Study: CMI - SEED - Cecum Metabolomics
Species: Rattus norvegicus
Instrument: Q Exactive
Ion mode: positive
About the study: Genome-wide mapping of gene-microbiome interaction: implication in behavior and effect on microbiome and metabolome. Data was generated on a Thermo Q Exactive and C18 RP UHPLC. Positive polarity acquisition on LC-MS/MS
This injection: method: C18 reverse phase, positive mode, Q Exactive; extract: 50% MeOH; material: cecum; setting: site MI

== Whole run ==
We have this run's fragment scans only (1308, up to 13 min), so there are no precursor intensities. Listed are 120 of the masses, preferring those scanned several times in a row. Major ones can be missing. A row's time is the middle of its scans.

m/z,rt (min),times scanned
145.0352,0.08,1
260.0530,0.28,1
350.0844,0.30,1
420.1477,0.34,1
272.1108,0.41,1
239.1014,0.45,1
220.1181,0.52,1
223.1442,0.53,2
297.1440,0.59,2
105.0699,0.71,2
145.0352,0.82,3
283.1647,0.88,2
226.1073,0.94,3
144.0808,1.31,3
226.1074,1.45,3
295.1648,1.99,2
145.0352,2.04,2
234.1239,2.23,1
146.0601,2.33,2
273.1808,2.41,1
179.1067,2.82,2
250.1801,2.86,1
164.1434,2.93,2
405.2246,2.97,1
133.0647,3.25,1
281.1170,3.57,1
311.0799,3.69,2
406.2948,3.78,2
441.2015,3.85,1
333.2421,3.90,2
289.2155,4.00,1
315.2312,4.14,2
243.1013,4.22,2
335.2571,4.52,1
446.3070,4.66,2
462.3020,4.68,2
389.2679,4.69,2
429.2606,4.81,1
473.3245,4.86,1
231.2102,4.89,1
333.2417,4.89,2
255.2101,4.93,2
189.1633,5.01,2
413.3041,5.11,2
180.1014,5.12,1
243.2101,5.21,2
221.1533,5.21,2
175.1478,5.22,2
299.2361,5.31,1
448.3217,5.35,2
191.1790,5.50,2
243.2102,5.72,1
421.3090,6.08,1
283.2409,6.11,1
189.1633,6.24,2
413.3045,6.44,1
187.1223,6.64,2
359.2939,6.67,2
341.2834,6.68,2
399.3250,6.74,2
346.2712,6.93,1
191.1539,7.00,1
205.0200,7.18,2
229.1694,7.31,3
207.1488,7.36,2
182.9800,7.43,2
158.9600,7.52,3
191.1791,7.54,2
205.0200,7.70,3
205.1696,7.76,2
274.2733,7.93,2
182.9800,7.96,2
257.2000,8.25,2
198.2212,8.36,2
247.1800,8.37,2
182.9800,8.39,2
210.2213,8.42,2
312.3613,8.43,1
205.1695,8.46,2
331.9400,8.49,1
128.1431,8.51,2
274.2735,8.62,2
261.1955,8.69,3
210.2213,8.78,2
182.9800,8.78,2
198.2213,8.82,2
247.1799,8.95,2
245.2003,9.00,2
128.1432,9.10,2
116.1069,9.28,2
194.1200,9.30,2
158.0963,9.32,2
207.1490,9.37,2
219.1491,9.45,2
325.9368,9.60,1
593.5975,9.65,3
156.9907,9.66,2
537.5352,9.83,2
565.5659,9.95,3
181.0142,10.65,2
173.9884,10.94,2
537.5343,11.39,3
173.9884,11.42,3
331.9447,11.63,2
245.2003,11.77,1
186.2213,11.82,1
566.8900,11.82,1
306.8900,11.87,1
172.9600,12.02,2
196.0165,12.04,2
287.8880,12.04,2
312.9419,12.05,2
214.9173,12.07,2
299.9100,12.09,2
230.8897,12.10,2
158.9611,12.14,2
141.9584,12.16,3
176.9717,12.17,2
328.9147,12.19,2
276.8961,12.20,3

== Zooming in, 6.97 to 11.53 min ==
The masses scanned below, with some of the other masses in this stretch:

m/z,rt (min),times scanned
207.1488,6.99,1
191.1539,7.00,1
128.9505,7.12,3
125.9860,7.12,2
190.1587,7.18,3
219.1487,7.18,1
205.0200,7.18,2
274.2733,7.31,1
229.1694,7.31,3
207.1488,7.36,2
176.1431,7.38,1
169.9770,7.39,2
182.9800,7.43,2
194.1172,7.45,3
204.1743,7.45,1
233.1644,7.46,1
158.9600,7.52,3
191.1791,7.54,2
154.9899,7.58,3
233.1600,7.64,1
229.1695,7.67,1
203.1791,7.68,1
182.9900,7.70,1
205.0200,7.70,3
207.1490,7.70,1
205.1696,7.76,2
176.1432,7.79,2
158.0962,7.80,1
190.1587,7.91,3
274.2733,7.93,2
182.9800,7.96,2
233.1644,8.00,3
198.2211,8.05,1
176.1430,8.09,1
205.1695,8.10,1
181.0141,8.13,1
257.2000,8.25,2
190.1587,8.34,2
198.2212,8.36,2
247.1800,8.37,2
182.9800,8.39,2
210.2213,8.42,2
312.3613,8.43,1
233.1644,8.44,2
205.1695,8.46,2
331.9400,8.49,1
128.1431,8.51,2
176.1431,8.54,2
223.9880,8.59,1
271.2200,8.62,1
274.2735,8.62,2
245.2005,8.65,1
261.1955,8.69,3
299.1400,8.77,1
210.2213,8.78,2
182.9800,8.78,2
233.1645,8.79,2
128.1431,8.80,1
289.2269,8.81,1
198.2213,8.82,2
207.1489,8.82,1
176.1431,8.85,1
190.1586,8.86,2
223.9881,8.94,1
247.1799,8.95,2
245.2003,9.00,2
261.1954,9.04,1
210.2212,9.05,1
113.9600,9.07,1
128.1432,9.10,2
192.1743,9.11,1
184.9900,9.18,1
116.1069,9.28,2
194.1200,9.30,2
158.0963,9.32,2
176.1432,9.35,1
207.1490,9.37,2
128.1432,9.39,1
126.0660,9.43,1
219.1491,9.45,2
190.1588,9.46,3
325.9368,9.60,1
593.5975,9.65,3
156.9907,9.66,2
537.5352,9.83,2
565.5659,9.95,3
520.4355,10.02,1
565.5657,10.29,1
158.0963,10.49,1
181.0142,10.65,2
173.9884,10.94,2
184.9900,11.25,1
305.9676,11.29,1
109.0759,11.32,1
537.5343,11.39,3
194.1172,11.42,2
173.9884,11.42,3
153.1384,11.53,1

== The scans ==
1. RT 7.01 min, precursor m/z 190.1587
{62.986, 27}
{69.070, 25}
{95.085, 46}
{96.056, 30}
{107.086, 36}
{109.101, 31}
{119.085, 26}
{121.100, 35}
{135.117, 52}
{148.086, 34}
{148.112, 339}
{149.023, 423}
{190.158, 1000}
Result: The ion is C13H20N+.
Peaks:
  69.070: C5H9+
  95.085: C7H11+
  107.086: C8H11+
  109.101: C8H13+
  119.085: C9H11+
  121.100: C9H13+
  135.117: C10H15+
  148.112: C10H14N+
  190.158: C13H20N+ precursor

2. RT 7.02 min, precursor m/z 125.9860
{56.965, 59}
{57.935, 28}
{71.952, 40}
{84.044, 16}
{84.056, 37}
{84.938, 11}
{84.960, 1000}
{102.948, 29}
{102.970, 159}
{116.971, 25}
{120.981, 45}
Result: Reads as inorganic or metal-containing ion.

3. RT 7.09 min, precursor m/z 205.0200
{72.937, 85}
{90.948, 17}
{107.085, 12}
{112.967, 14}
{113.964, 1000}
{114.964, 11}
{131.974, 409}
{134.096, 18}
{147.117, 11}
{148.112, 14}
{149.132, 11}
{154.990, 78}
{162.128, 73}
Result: Reads as inorganic or metal-containing ion.

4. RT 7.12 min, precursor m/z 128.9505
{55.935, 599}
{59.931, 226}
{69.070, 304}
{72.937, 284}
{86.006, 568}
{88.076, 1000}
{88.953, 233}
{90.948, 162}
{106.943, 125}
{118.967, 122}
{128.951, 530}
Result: Likely iron adduct ion: FeC2H3NO2+.

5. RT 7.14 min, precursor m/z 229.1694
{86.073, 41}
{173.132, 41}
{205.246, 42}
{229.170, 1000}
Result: Tentative composition C15H21N2+. Another ion of the same compound would help confirm this.

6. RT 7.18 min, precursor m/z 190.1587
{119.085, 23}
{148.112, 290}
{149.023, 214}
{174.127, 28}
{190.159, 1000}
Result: The ion is C13H20N+.
Candidates for C13H19N [M+H]+, with the chance of each:
  3,3-dimethyl-6-propan-2-yl-1,2-dihydroindole, CC(C)c1ccc2c(c1)NCC2(C)C 4%
  2-methyl-8-propan-2-yl-1,2,3,4-tetrahydroquinoline, CC1CCc2cccc(C(C)C)c2N1 4%
  3,3-dimethyl-7-propan-2-yl-1,2-dihydroindole, CC(C)c1cccc2c1NCC2(C)C 4%
  something else 88%
Peaks:
  119.085: C9H11+
  148.112: C10H14N+
  174.127: C12H16N+
  190.159: C13H20N+ precursor

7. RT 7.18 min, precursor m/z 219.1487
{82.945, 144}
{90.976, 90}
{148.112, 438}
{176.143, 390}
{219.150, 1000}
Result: C13H19N2O+; most likely C13H18N2O as [M+H]+. No structure assigned.
Peaks:
  148.112: C10H14N+
  176.143: C12H18N+
  219.150: C13H19N2O+ precursor

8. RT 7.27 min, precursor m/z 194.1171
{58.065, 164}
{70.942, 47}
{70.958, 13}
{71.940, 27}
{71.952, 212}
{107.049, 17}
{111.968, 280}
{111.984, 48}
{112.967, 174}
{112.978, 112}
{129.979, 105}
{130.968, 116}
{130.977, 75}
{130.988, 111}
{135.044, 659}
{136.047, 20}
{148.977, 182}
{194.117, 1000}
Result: C11H16NO2+; most likely C11H16NO2 as [M]+. No structure assigned.

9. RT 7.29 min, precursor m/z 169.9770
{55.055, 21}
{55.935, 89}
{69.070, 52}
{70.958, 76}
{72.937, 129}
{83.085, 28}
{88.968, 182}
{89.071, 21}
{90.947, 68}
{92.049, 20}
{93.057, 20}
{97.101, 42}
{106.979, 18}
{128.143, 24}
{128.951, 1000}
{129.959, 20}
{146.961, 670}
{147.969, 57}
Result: Reads as inorganic or metal-containing ion.

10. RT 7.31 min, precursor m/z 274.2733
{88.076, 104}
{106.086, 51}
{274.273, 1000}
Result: [M+H]+ of C16H35NO2; a weak lead is Lauryldiethanolamine, CCCCCCCCCCCCN(CCO)CCO or something close to it. A better scan would help confirm this.
Peaks:
  88.076: C4H10NO+
  106.086: C4H12NO2+
  274.273: C16H36NO2+ precursor

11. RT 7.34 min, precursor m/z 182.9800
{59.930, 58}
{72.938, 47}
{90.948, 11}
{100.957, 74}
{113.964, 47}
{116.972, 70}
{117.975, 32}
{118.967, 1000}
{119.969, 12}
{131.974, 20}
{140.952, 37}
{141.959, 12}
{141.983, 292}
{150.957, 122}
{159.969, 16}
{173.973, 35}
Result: Reads as inorganic or metal-containing ion.

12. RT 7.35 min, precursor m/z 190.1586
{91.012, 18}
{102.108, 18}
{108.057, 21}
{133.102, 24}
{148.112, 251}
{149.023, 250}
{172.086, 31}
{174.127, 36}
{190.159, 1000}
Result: The ion is C13H20N+.
Candidates for C13H19N [M+H]+, with the chance of each:
  3,3-dimethyl-6-propan-2-yl-1,2-dihydroindole, CC(C)c1ccc2c(c1)NCC2(C)C 4%
  2-methyl-8-propan-2-yl-1,2,3,4-tetrahydroquinoline, CC1CCc2cccc(C(C)C)c2N1 4%
  3,3-dimethyl-7-propan-2-yl-1,2-dihydroindole, CC(C)c1cccc2c1NCC2(C)C 4%
  something else 88%
Peaks:
  133.102: C10H13+
  148.112: C10H14N+
  174.127: C12H16N+
  190.159: C13H20N+ precursor

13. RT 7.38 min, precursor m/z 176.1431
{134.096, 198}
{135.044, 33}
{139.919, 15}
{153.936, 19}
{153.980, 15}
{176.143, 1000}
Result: The ion is C12H18N+.
Peaks:
  134.096: C9H12N+
  176.143: C12H18N+ precursor

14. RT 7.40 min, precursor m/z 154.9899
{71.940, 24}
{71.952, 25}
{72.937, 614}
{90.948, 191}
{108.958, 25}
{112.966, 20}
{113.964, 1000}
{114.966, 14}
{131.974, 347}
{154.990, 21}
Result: Reads as inorganic or metal-containing ion.

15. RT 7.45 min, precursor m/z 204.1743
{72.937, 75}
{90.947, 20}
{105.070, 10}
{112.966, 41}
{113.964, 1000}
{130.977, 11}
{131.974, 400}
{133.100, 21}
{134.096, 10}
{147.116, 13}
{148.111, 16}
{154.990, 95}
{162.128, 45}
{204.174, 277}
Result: The ion is C14H22N+. Another ion of the same compound would help confirm this. Some main peaks are unassigned, so the spectrum may be mixed.

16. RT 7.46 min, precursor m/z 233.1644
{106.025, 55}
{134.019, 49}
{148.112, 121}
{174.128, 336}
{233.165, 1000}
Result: C14H21N2O+; most likely C14H20N2O as [M+H]+. No structure assigned.
Peaks:
  148.112: C10H14N+
  174.128: C12H16N+
  233.165: C14H21N2O+ precursor

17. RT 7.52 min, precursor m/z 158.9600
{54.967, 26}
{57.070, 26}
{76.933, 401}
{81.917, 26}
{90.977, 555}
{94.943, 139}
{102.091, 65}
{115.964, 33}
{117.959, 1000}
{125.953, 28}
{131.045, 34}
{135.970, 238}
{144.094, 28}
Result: Reads as inorganic or metal-containing ion.

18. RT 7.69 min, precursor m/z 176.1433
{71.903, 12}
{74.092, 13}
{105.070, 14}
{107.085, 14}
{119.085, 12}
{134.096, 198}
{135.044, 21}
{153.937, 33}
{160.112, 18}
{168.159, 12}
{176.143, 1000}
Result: The ion is C12H18N+.
Peaks:
  105.070: C8H9+
  107.085: C8H11+
  119.085: C9H11+
  134.096: C9H12N+
  160.112: C11H14N+
  176.143: C12H18N+ precursor

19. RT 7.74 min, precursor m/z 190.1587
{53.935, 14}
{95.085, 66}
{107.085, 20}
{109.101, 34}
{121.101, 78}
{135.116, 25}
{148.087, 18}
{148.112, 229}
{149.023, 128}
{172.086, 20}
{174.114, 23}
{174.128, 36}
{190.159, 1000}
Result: The ion is C13H20N+.
Peaks:
  95.085: C7H11+
  107.085: C8H11+
  109.101: C8H13+
  121.101: C9H13+
  135.116: C10H15+
  148.112: C10H14N+
  174.128: C12H16N+
  190.159: C13H20N+ precursor

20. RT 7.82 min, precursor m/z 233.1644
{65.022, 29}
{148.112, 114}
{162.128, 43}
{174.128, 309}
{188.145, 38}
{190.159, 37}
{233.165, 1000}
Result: C14H21N2O+; most likely C14H20N2O as [M+H]+. No structure assigned.
Peaks:
  148.112: C10H14N+
  162.128: C11H16N+
  174.128: C12H16N+
  190.159: C13H20N+
  233.165: C14H21N2O+ precursor

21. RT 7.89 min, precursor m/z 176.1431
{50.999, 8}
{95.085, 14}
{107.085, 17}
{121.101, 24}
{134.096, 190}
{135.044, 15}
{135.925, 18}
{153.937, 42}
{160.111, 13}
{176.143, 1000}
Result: The ion is C12H18N+.
Peaks:
  95.085: C7H11+
  107.085: C8H11+
  121.101: C9H13+
  134.096: C9H12N+
  160.111: C11H14N+
  176.143: C12H18N+ precursor

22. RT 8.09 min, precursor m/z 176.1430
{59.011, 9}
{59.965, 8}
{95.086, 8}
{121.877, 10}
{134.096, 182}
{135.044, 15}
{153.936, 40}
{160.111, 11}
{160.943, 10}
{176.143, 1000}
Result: The ion is C12H18N+.
Peaks:
  95.086: C7H11+
  134.096: C9H12N+
  160.111: C11H14N+
  176.143: C12H18N+ precursor

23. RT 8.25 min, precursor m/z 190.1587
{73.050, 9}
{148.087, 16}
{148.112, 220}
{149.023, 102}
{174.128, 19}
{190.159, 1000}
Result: The ion is C13H20N+.
Candidates for C13H19N [M+H]+, with the chance of each:
  3,3-dimethyl-6-propan-2-yl-1,2-dihydroindole, CC(C)c1ccc2c(c1)NCC2(C)C 4%
  2-methyl-8-propan-2-yl-1,2,3,4-tetrahydroquinoline, CC1CCc2cccc(C(C)C)c2N1 4%
  3,3-dimethyl-7-propan-2-yl-1,2-dihydroindole, CC(C)c1cccc2c1NCC2(C)C 4%
  something else 88%
Peaks:
  148.112: C10H14N+
  174.128: C12H16N+
  190.159: C13H20N+ precursor

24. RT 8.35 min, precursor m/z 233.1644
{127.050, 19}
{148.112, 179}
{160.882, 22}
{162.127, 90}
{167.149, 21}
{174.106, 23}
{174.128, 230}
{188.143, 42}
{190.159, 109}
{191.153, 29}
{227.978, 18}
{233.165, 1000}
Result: C14H21N2O+; most likely C14H20N2O as [M+H]+. No structure assigned.
Peaks:
  148.112: C10H14N+
  162.127: C11H16N+
  174.128: C12H16N+
  188.143: C13H18N+
  190.159: C13H20N+
  191.153: C12H19N2+
  233.165: C14H21N2O+ precursor

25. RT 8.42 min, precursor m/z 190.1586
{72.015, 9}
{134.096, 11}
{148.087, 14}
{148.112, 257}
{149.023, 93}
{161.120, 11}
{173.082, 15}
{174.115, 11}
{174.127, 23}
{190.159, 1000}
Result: The ion is C13H20N+.
Candidates for C13H19N [M+H]+, with the chance of each:
  3,3-dimethyl-6-propan-2-yl-1,2-dihydroindole, CC(C)c1ccc2c(c1)NCC2(C)C 4%
  2-methyl-8-propan-2-yl-1,2,3,4-tetrahydroquinoline, CC1CCc2cccc(C(C)C)c2N1 4%
  3,3-dimethyl-7-propan-2-yl-1,2-dihydroindole, CC(C)c1cccc2c1NCC2(C)C 4%
  something else 88%
Peaks:
  134.096: C9H12N+
  148.112: C10H14N+
  174.127: C12H16N+
  190.159: C13H20N+ precursor

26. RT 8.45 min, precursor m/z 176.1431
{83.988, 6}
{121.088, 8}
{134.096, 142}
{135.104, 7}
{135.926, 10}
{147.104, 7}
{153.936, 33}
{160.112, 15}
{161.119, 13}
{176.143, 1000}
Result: The ion is C12H18N+.
Peaks:
  134.096: C9H12N+
  160.112: C11H14N+
  176.143: C12H18N+ precursor

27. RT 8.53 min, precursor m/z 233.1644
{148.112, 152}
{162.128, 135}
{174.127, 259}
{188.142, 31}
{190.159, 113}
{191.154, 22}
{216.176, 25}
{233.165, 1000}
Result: C14H21N2O+; most likely C14H20N2O as [M+H]+. No structure assigned.
Peaks:
  148.112: C10H14N+
  162.128: C11H16N+
  174.127: C12H16N+
  188.142: C13H18N+
  190.159: C13H20N+
  191.154: C12H19N2+
  233.165: C14H21N2O+ precursor

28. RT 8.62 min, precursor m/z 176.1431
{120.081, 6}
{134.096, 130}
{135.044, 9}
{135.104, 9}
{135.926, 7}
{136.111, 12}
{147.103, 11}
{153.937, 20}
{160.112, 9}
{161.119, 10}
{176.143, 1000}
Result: The ion is C12H18N+.
Peaks:
  120.081: C8H10N+
  134.096: C9H12N+
  136.111: C9H14N+
  160.112: C11H14N+
  176.143: C12H18N+ precursor

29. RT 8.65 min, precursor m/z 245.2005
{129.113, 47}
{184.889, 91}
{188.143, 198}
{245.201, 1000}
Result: C16H25N2+; most likely C16H24N2 as [M+H]+. No structure assigned.
Peaks:
  188.143: C13H18N+
  245.201: C16H25N2+ precursor

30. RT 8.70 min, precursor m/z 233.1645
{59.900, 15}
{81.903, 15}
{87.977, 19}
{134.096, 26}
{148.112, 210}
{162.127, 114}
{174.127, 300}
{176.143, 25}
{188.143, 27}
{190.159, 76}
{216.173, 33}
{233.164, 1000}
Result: C14H21N2O+; most likely C14H20N2O as [M+H]+. No structure assigned.
Peaks:
  134.096: C9H12N+
  148.112: C10H14N+
  162.127: C11H16N+
  174.127: C12H16N+
  176.143: C12H18N+
  188.143: C13H18N+
  190.159: C13H20N+
  233.164: C14H21N2O+ precursor

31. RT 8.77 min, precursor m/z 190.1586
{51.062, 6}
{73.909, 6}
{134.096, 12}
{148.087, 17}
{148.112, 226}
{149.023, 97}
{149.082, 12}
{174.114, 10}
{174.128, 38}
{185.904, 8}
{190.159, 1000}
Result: The ion is C13H20N+.
Peaks:
  134.096: C9H12N+
  148.112: C10H14N+
  174.128: C12H16N+
  190.159: C13H20N+ precursor

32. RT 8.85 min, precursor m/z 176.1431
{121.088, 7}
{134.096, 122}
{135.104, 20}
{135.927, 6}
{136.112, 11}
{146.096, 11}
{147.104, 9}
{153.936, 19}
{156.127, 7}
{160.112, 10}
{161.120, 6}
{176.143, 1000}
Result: The ion is C12H18N+.
Peaks:
  134.096: C9H12N+
  135.104: C9H13N+•
  136.112: C9H14N+
  146.096: C10H12N+
  160.112: C11H14N+
  176.143: C12H18N+ precursor

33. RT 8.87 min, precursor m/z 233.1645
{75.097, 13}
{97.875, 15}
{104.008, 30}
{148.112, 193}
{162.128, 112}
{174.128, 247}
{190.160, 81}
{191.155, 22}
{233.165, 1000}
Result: C14H21N2O+; most likely C14H20N2O as [M+H]+. No structure assigned.
Peaks:
  148.112: C10H14N+
  162.128: C11H16N+
  174.128: C12H16N+
  190.160: C13H20N+
  191.155: C12H19N2+
  233.165: C14H21N2O+ precursor

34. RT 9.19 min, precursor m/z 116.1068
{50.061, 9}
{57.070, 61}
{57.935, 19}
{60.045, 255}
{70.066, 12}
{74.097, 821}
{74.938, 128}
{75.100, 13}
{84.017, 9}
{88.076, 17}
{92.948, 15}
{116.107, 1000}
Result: The ion is C6H14NO+. Class: Carboxylic acids and derivatives.
Peaks:
  57.070: C4H9+
  60.045: C2H6NO+
  74.097: C4H12N+
  116.107: C6H14NO+ precursor

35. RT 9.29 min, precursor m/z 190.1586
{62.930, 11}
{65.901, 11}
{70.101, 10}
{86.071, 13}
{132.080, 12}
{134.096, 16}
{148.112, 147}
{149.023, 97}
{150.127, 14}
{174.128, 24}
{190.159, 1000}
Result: The ion is C13H20N+.
Peaks:
  132.080: C9H10N+
  134.096: C9H12N+
  148.112: C10H14N+
  150.127: C10H16N+
  174.128: C12H16N+
  190.159: C13H20N+ precursor

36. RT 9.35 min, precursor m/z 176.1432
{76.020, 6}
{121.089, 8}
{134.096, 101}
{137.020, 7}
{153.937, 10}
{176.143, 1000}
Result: The ion is C12H18N+.
Peaks:
  134.096: C9H12N+
  176.143: C12H18N+ precursor

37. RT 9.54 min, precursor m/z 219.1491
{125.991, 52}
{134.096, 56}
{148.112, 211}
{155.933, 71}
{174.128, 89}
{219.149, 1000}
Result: The ion is C13H19N2O+.
Peaks:
  134.096: C9H12N+
  148.112: C10H14N+
  174.128: C12H16N+
  219.149: C13H19N2O+ precursor

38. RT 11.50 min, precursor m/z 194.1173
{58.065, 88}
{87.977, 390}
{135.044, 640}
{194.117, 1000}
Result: C11H16NO2+; most likely C11H15NO2 as [M+H]+. No structure assigned.
Candidates for C11H15NO2 [M+H]+, with the chance of each:
  1,3-Benzodioxolylbutanamine, CCC(N)Cc1ccc2c(c1)OCO2 12%
  CNC(C)Cc1cccc(C(=O)O)c1 (in silico) 7%
  something else 81%
Peaks:
  58.065: C3H8N+
  135.044: C8H7O2+
  194.117: C11H16NO2+ precursor

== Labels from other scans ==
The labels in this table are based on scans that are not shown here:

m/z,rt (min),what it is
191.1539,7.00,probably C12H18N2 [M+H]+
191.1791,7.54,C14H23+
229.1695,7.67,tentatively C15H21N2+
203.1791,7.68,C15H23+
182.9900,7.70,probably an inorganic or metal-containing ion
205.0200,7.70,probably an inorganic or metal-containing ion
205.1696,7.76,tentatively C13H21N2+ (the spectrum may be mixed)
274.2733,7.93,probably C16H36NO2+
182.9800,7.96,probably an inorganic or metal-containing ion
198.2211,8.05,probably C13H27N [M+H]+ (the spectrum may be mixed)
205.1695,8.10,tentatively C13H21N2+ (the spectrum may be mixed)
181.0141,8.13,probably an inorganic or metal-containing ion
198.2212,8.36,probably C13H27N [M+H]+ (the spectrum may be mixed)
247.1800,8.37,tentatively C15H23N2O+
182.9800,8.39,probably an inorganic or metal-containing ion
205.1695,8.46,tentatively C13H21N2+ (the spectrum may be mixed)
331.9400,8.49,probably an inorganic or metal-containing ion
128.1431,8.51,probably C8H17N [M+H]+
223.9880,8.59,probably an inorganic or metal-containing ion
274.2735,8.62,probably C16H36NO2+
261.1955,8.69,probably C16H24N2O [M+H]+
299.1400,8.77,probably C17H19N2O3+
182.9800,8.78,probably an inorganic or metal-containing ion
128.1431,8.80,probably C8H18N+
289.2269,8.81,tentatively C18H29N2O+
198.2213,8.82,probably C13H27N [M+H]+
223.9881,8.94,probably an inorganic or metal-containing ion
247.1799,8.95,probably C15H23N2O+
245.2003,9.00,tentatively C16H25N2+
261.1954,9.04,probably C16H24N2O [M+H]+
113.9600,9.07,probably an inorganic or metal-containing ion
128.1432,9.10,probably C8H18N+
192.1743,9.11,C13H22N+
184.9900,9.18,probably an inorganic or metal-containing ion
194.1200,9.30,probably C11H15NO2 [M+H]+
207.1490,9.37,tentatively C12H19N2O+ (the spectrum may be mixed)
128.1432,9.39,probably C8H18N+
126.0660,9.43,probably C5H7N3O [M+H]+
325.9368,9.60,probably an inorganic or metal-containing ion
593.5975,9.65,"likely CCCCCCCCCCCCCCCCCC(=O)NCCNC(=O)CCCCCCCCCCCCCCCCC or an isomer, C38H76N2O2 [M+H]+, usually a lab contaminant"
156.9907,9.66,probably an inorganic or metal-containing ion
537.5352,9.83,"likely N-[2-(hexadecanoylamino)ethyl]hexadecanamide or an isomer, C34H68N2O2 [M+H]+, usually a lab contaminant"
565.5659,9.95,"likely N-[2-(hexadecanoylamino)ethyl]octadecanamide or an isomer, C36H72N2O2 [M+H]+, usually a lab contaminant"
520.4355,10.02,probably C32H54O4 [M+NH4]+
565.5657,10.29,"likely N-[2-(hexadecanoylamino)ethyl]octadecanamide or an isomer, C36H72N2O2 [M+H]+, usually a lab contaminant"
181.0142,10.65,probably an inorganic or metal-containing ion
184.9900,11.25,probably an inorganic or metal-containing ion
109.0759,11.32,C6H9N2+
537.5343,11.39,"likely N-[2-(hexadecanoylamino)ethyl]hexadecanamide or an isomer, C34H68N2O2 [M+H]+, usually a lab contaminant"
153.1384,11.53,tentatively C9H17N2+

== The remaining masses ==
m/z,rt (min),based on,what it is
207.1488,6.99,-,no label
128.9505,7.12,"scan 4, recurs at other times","probably an iron adduct ion (perhaps background, or a peak's tail)"
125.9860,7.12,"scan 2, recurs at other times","probably an inorganic or metal-containing ion (perhaps background, or a peak's tail)"
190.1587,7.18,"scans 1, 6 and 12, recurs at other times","C13H20N+ (perhaps background, or a peak's tail)"
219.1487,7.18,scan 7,probably C13H18N2O [M+H]+
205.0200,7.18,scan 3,probably an inorganic or metal-containing ion
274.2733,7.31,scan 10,"tentatively Lauryldiethanolamine or an isomer, C16H35NO2 [M+H]+, usually a lab contaminant"
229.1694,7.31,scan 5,tentatively C15H21N2+
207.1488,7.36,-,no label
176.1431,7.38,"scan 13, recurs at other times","C12H18N+ (perhaps background, or a peak's tail)"
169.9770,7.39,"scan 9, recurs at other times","probably an inorganic or metal-containing ion (perhaps background, or a peak's tail)"
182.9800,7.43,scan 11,probably an inorganic or metal-containing ion
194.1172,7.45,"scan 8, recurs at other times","probably C11H16NO2 [M]+ (perhaps background, or a peak's tail)"
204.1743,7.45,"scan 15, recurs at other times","probably C14H22N+ (the spectrum may be mixed) (perhaps background, or a peak's tail)"
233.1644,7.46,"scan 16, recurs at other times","probably C14H20N2O [M+H]+ (perhaps background, or a peak's tail)"
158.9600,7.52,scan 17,probably an inorganic or metal-containing ion
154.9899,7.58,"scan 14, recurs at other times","probably an inorganic or metal-containing ion (perhaps background, or a peak's tail)"
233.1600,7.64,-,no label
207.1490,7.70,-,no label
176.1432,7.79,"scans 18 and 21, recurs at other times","C12H18N+ (perhaps background, or a peak's tail)"
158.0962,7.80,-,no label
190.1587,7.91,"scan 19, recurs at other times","C13H20N+ (perhaps background, or a peak's tail)"
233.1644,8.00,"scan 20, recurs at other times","probably C14H20N2O [M+H]+ (perhaps background, or a peak's tail)"
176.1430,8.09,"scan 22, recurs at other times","C12H18N+ (perhaps background, or a peak's tail)"
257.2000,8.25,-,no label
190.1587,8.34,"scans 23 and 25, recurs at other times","C13H20N+ (perhaps background, or a peak's tail)"
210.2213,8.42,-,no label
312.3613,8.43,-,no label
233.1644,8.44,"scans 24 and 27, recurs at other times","probably C14H20N2O [M+H]+ (perhaps background, or a peak's tail)"
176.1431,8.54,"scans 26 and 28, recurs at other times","C12H18N+ (perhaps background, or a peak's tail)"
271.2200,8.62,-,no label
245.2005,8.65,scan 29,probably C16H24N2 [M+H]+
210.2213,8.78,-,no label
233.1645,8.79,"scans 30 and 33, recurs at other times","probably C14H20N2O [M+H]+ (perhaps background, or a peak's tail)"
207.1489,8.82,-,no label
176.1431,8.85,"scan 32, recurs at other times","C12H18N+ (perhaps background, or a peak's tail)"
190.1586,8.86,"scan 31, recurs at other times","C13H20N+ (perhaps background, or a peak's tail)"
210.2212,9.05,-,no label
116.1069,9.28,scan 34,C6H14NO+
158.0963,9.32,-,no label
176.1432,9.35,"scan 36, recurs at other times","C12H18N+ (perhaps background, or a peak's tail)"
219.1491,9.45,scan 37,C13H19N2O+
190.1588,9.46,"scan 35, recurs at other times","C13H20N+ (perhaps background, or a peak's tail)"
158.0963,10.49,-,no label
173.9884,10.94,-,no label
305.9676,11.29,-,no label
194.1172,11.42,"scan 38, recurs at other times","probably C11H15NO2 [M+H]+ (perhaps background, or a peak's tail)"
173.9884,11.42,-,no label